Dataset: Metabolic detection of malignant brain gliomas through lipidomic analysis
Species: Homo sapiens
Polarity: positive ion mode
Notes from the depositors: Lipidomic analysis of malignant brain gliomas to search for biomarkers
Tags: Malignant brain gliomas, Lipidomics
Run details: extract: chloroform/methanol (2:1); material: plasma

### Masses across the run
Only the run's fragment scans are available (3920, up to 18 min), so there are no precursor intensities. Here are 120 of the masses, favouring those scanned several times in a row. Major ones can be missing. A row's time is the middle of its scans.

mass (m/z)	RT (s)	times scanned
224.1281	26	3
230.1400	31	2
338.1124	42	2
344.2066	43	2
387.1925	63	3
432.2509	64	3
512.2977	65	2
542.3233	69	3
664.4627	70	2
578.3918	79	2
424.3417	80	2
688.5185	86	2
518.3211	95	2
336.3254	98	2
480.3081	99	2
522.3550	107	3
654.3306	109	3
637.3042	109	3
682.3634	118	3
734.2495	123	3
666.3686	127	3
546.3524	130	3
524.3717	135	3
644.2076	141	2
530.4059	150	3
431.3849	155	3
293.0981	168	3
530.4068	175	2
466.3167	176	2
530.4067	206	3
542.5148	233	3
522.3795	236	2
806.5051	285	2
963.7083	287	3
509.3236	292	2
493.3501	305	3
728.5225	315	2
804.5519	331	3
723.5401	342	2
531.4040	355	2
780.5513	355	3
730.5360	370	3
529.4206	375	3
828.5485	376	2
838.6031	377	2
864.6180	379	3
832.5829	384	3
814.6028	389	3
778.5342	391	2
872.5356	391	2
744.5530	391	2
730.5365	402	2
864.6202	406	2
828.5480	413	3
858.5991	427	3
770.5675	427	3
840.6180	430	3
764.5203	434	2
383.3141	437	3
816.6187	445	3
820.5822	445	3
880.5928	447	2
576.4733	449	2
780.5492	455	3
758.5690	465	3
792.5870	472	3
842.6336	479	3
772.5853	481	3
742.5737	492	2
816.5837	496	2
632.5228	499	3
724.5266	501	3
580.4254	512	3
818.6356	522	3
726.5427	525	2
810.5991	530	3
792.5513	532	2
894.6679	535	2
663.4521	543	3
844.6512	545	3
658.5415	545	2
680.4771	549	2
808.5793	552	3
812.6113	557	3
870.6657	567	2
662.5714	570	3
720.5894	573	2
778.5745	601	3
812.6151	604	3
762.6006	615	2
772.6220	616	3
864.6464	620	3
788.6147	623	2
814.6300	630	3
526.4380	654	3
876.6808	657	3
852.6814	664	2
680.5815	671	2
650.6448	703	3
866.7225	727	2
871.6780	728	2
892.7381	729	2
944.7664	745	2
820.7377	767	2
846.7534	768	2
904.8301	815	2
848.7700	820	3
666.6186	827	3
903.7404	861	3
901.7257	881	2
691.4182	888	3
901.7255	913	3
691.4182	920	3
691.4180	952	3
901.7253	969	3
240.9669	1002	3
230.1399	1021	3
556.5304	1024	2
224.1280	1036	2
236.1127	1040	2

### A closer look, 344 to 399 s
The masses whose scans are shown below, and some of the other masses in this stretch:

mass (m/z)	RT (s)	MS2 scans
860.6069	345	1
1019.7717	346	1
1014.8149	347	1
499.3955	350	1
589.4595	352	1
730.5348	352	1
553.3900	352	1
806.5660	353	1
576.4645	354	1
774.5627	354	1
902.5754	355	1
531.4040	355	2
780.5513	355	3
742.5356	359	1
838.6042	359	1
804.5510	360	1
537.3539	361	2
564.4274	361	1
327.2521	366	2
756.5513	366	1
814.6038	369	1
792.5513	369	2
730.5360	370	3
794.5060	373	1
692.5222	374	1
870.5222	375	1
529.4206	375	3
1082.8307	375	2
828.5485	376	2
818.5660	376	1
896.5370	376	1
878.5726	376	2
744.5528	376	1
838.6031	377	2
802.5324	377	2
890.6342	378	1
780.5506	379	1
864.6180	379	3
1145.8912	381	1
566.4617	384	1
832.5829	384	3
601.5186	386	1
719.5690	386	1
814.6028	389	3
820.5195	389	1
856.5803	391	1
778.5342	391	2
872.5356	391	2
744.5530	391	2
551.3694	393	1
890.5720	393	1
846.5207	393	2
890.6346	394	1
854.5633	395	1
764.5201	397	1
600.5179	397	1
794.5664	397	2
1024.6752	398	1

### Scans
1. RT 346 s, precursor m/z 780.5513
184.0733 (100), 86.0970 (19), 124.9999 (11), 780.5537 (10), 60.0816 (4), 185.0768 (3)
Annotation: Fragments are those of a phosphatidylcholine. Mass fits PC 36:5, C44H78NO8P, as [M+H]+.
Peak formulas, by exact mass: m/z 86.0970 C5H12N+ | m/z 124.9999 C2H6O4P+ | m/z 184.0733 C5H15NO4P+ | m/z 780.5537 C44H79NO8P+ (precursor)

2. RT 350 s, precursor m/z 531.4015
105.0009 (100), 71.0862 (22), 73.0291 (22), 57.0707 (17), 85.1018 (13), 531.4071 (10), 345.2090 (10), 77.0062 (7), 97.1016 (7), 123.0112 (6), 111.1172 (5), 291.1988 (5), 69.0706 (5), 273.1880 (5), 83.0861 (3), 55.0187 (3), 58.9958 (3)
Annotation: Fragments with one fitting formula: 111.1172 C8H15+, 97.1016 C7H13+, 85.1018 C6H13+, 73.0291 C3H5O2+, 71.0862 C5H11+, 57.0707 C4H9+. No confident formula. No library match.

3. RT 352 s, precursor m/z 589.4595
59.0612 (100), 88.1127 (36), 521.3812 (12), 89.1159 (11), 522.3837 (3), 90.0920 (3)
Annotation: Fragments with one fitting formula: 88.1127 C5H14N+, 59.0612 C2H7N2+. No confident formula. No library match.

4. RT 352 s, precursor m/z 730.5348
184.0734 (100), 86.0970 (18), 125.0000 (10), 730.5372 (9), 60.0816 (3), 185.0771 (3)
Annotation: phosphatidylcholine; PC 32:2; C40H76NO8P; [M+H]+.
Peak formulas, by exact mass: m/z 86.0970 C5H12N+ | m/z 125.0000 C2H6O4P+ | m/z 184.0734 C5H15NO4P+ | m/z 730.5372 C40H77NO8P+ (precursor)

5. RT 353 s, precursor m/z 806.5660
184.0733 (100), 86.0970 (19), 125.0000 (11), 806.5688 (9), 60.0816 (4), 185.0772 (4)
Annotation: Level 3: PC 38:6 | C46H80NO8P | [M+H]+.
Peak formulas, by exact mass: m/z 86.0970 C5H12N+ | m/z 125.0000 C2H6O4P+ | m/z 184.0733 C5H15NO4P+ | m/z 806.5688 C46H81NO8P+ (precursor)

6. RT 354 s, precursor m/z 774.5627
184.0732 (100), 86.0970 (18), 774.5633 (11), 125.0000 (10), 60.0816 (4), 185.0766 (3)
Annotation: Composition C42H81NO9P+; not identified further.
Peak formulas, by exact mass: m/z 86.0970 C5H12N+ | m/z 125.0000 C2H6O4P+ | m/z 184.0732 C5H15NO4P+ | m/z 774.5633 C42H81NO9P+ (precursor)

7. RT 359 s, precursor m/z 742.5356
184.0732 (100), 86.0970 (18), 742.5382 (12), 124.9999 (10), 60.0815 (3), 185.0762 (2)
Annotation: Composition C41H77NO8P+; not identified further.
Peak formulas, by exact mass: m/z 86.0970 C5H12N+ | m/z 124.9999 C2H6O4P+ | m/z 184.0732 C5H15NO4P+ | m/z 742.5382 C41H77NO8P+ (precursor)

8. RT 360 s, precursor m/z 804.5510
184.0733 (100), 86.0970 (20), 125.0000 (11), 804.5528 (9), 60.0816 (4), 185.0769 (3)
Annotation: Level 3: PC 38:7 | C46H78NO8P | [M+H]+.
Peak formulas, by exact mass: m/z 86.0970 C5H12N+ | m/z 125.0000 C2H6O4P+ | m/z 184.0733 C5H15NO4P+ | m/z 804.5528 C46H79NO8P+ (precursor)

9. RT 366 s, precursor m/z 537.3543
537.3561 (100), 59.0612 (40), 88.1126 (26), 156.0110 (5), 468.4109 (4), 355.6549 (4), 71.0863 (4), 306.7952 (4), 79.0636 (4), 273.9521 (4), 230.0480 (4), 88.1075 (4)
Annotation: Ion formula probably C29H54KO6+. This ion alone may not settle the call.

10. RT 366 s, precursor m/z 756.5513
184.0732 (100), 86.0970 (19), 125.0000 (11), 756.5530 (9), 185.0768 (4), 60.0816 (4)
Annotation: PC 34:3, C42H78NO8P, [M+H]+; phosphatidylcholine by its class-specific fragments.
Peak formulas, by exact mass: m/z 86.0970 C5H12N+ | m/z 125.0000 C2H6O4P+ | m/z 184.0732 C5H15NO4P+ | m/z 756.5530 C42H79NO8P+ (precursor)

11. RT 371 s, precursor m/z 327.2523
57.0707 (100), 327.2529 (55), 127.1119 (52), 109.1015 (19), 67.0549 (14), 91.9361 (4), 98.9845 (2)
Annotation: Composition C19H35O4+; not identified further. Possibly formed in the source.
Peak formulas, by exact mass: m/z 57.0707 C4H9+ | m/z 67.0549 C5H7+ | m/z 109.1015 C8H13+ | m/z 127.1119 C8H15O+ | m/z 327.2529 C19H35O4+ (precursor)

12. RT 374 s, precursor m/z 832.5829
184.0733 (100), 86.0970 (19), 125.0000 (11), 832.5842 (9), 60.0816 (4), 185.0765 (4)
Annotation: [M+H]+ of PC 40:7, C48H82NO8P (rule-based lipid annotation).
Peak formulas, by exact mass: m/z 60.0816 C3H10N+ | m/z 86.0970 C5H12N+ | m/z 125.0000 C2H6O4P+ | m/z 184.0733 C5H15NO4P+ | m/z 832.5842 C48H83NO8P+ (precursor)

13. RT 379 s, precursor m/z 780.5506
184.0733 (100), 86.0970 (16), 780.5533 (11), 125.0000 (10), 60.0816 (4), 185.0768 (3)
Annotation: [M+H]+ of PC 36:5, C44H78NO8P (rule-based lipid annotation).
Peak formulas, by exact mass: m/z 86.0970 C5H12N+ | m/z 125.0000 C2H6O4P+ | m/z 184.0733 C5H15NO4P+ | m/z 780.5533 C44H79NO8P+ (precursor)

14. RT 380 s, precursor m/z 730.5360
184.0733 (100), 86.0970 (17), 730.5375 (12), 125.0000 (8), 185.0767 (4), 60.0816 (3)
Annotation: [M+H]+ of PC 32:2, C40H76NO8P (rule-based lipid annotation).
Peak formulas, by exact mass: m/z 86.0970 C5H12N+ | m/z 125.0000 C2H6O4P+ | m/z 184.0733 C5H15NO4P+ | m/z 730.5375 C40H77NO8P+ (precursor)

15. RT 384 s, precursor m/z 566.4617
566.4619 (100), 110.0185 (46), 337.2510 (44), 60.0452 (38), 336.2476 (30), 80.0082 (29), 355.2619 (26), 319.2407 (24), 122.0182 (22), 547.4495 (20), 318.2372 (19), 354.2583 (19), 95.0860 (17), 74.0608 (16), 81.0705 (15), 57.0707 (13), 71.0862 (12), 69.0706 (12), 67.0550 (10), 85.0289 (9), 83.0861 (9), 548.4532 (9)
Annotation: Fragments with one fitting formula: 95.0860 C7H11+, 85.0289 C4H5O2+, 83.0861 C6H11+, 81.0705 C6H9+, 74.0608 C3H8NO+, 71.0862 C5H11+, 69.0706 C5H9+, 67.0550 C5H7+, 60.0452 C2H6NO+, 57.0707 C4H9+. No confident formula. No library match.

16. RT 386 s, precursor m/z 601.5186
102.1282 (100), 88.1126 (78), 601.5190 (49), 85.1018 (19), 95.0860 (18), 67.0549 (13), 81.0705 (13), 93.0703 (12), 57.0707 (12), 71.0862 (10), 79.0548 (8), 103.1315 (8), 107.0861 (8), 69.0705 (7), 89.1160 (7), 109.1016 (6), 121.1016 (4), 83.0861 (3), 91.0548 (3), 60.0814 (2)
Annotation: Fragments with one fitting formula: 109.1016 C8H13+, 107.0861 C8H11+, 102.1282 C6H16N+, 95.0860 C7H11+, 93.0703 C7H9+, 88.1126 C5H14N+, 85.1018 C6H13+, 81.0705 C6H9+, 79.0548 C6H7+, 71.0862 C5H11+, 69.0705 C5H9+, 67.0549 C5H7+, 57.0707 C4H9+. No confident formula. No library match.

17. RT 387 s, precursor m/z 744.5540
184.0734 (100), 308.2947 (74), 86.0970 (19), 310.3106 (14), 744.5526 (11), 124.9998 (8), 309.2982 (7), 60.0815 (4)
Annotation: Ion formula probably C41H79NO8P+.
Peak formulas, by exact mass: m/z 86.0970 C5H12N+ | m/z 124.9998 C2H6O4P+ | m/z 184.0734 C5H15NO4P+ | m/z 308.2947 C20H38NO+ | m/z 310.3106 C20H40NO+ | m/z 744.5526 C41H79NO8P+ (precursor)

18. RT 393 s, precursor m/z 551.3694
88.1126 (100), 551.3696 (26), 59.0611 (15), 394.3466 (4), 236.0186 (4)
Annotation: Composition C30H56KO6+; not identified further. This ion alone may not settle the call. Some main peaks are unassigned, so the spectrum may be mixed.

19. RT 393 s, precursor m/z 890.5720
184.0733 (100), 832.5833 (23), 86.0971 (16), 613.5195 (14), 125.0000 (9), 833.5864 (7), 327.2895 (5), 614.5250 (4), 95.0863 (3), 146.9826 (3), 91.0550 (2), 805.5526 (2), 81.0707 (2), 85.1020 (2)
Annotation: Ion formula probably C46H85NO13P+. This scan alone may not settle the call.
Peak formulas, by exact mass: m/z 125.0000 C2H6O4P+ | m/z 184.0733 C5H15NO4P+ | m/z 327.2895 C20H39O3+ | m/z 613.5195 C40H69O4+

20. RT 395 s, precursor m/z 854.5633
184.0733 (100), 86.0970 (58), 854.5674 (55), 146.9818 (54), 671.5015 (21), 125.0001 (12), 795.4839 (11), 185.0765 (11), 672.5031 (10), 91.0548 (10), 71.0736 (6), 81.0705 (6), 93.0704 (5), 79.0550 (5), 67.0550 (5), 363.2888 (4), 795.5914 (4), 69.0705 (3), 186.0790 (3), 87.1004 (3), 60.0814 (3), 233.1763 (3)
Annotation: Ion formula probably C48H82NNaO8P+. Class: Glycerophospholipids. This ion alone may not settle the call.
Peak formulas, by exact mass: m/z 67.0550 C5H7+ | m/z 79.0550 C6H7+ | m/z 81.0705 C6H9+ | m/z 86.0970 C5H12N+ | m/z 91.0548 C7H7+ | m/z 93.0704 C7H9+ | m/z 146.9818 C2H5NaO4P+ | m/z 854.5674 C48H82NNaO8P+ (precursor)

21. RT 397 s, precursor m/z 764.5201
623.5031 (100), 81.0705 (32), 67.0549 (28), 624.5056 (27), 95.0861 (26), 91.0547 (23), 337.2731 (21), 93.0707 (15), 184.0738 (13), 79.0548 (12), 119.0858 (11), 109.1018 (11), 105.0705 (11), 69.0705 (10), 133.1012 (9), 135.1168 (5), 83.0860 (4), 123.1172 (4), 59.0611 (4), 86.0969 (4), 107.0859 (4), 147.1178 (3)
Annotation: Composition C43H75NO8P+; not identified further. Class: Glycerophospholipids.
Peak formulas, by exact mass: m/z 67.0549 C5H7+ | m/z 69.0705 C5H9+ | m/z 79.0548 C6H7+ | m/z 81.0705 C6H9+ | m/z 83.0860 C6H11+ | m/z 91.0547 C7H7+ | m/z 93.0707 C7H9+ | m/z 95.0861 C7H11+ | m/z 105.0705 C8H9+ | m/z 109.1018 C8H13+ | m/z 119.0858 C9H11+ | m/z 133.1012 C10H13+ | m/z 135.1168 C10H15+ | m/z 184.0738 C5H15NO4P+ | m/z 337.2731 C21H37O3+

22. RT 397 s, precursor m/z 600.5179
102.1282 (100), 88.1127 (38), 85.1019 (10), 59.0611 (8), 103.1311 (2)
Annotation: Fragments with one fitting formula: 102.1282 C6H16N+, 88.1127 C5H14N+, 85.1019 C6H13+. Ranked ion formulas (unconfirmed): C35H70NO6+, score 0.87. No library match.

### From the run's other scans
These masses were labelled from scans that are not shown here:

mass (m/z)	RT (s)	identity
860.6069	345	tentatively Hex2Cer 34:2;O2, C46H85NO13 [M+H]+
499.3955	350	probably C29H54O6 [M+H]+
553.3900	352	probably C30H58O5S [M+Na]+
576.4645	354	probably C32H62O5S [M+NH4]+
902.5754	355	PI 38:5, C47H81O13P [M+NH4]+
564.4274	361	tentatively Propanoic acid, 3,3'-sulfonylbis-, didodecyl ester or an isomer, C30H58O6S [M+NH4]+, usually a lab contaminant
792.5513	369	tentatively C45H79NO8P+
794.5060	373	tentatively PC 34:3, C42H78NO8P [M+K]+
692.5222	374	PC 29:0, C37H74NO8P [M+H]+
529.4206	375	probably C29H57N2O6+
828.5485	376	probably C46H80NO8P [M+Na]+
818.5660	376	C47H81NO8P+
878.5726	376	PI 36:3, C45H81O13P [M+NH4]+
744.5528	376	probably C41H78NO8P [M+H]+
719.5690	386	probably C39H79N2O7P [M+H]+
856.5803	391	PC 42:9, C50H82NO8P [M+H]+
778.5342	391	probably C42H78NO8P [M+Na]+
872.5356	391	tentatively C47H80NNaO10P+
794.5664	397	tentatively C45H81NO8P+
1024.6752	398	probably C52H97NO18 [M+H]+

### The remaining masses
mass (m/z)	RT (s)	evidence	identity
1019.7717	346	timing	probably [2M+Na]+ of the molecule that gives 499.3955 (C29H54O6)
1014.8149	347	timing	probably [2M+NH4]+ of the molecule that gives 499.3955 (C29H54O6)
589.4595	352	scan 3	unknown
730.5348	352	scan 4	PC 32:2, C40H76NO8P [M+H]+
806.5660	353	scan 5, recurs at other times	PC 38:6, C46H80NO8P [M+H]+ (perhaps background, or a peak's tail)
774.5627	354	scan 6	C42H81NO9P+
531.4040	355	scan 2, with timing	probably [M+H]+ of the molecule that gives 553.3900 (C30H58O5S)
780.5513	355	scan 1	PC 36:5, C44H78NO8P [M+H]+
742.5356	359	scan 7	C41H77NO8P+
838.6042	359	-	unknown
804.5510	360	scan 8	PC 38:7, C46H78NO8P [M+H]+
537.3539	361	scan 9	tentatively C29H54KO6+
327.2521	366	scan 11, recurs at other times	C19H35O4+ (perhaps background, or a peak's tail)
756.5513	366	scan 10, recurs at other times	PC 34:3, C42H78NO8P [M+H]+ (perhaps background, or a peak's tail)
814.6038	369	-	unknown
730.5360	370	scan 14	PC 32:2, C40H76NO8P [M+H]+
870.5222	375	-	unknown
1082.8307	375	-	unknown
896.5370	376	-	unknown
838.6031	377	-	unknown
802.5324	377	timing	probably [M+Na]+ of the molecule that gives 780.5506 (PC 36:5)
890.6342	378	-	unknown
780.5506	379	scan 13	PC 36:5, C44H78NO8P [M+H]+
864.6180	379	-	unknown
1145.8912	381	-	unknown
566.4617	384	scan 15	unknown
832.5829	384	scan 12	PC 40:7, C48H82NO8P [M+H]+
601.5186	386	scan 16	unknown
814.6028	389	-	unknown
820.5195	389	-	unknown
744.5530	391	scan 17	tentatively C41H79NO8P+
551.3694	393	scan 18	probably C30H56KO6+ (the spectrum may be mixed)
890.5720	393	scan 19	tentatively C46H85NO13P+
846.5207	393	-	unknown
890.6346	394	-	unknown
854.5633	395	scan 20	tentatively C48H82NNaO8P+
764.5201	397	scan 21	C43H75NO8P+
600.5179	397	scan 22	unknown

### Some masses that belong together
- At 350 s, 3 masses probably come from one molecule, C29H54O6: 499.3955 [M+H]+, 1019.7717 [2M+Na]+ and 1014.8149 [2M+NH4]+.
- At 352 s, 2 masses probably come from one molecule, C30H58O5S: 553.3900 [M+Na]+ and 531.4040 [M+H]+.
- At 379 s, 2 masses probably come from one molecule, PC 36:5 (C44H78NO8P): 780.5506 [M+H]+ and 802.5324 [M+Na]+.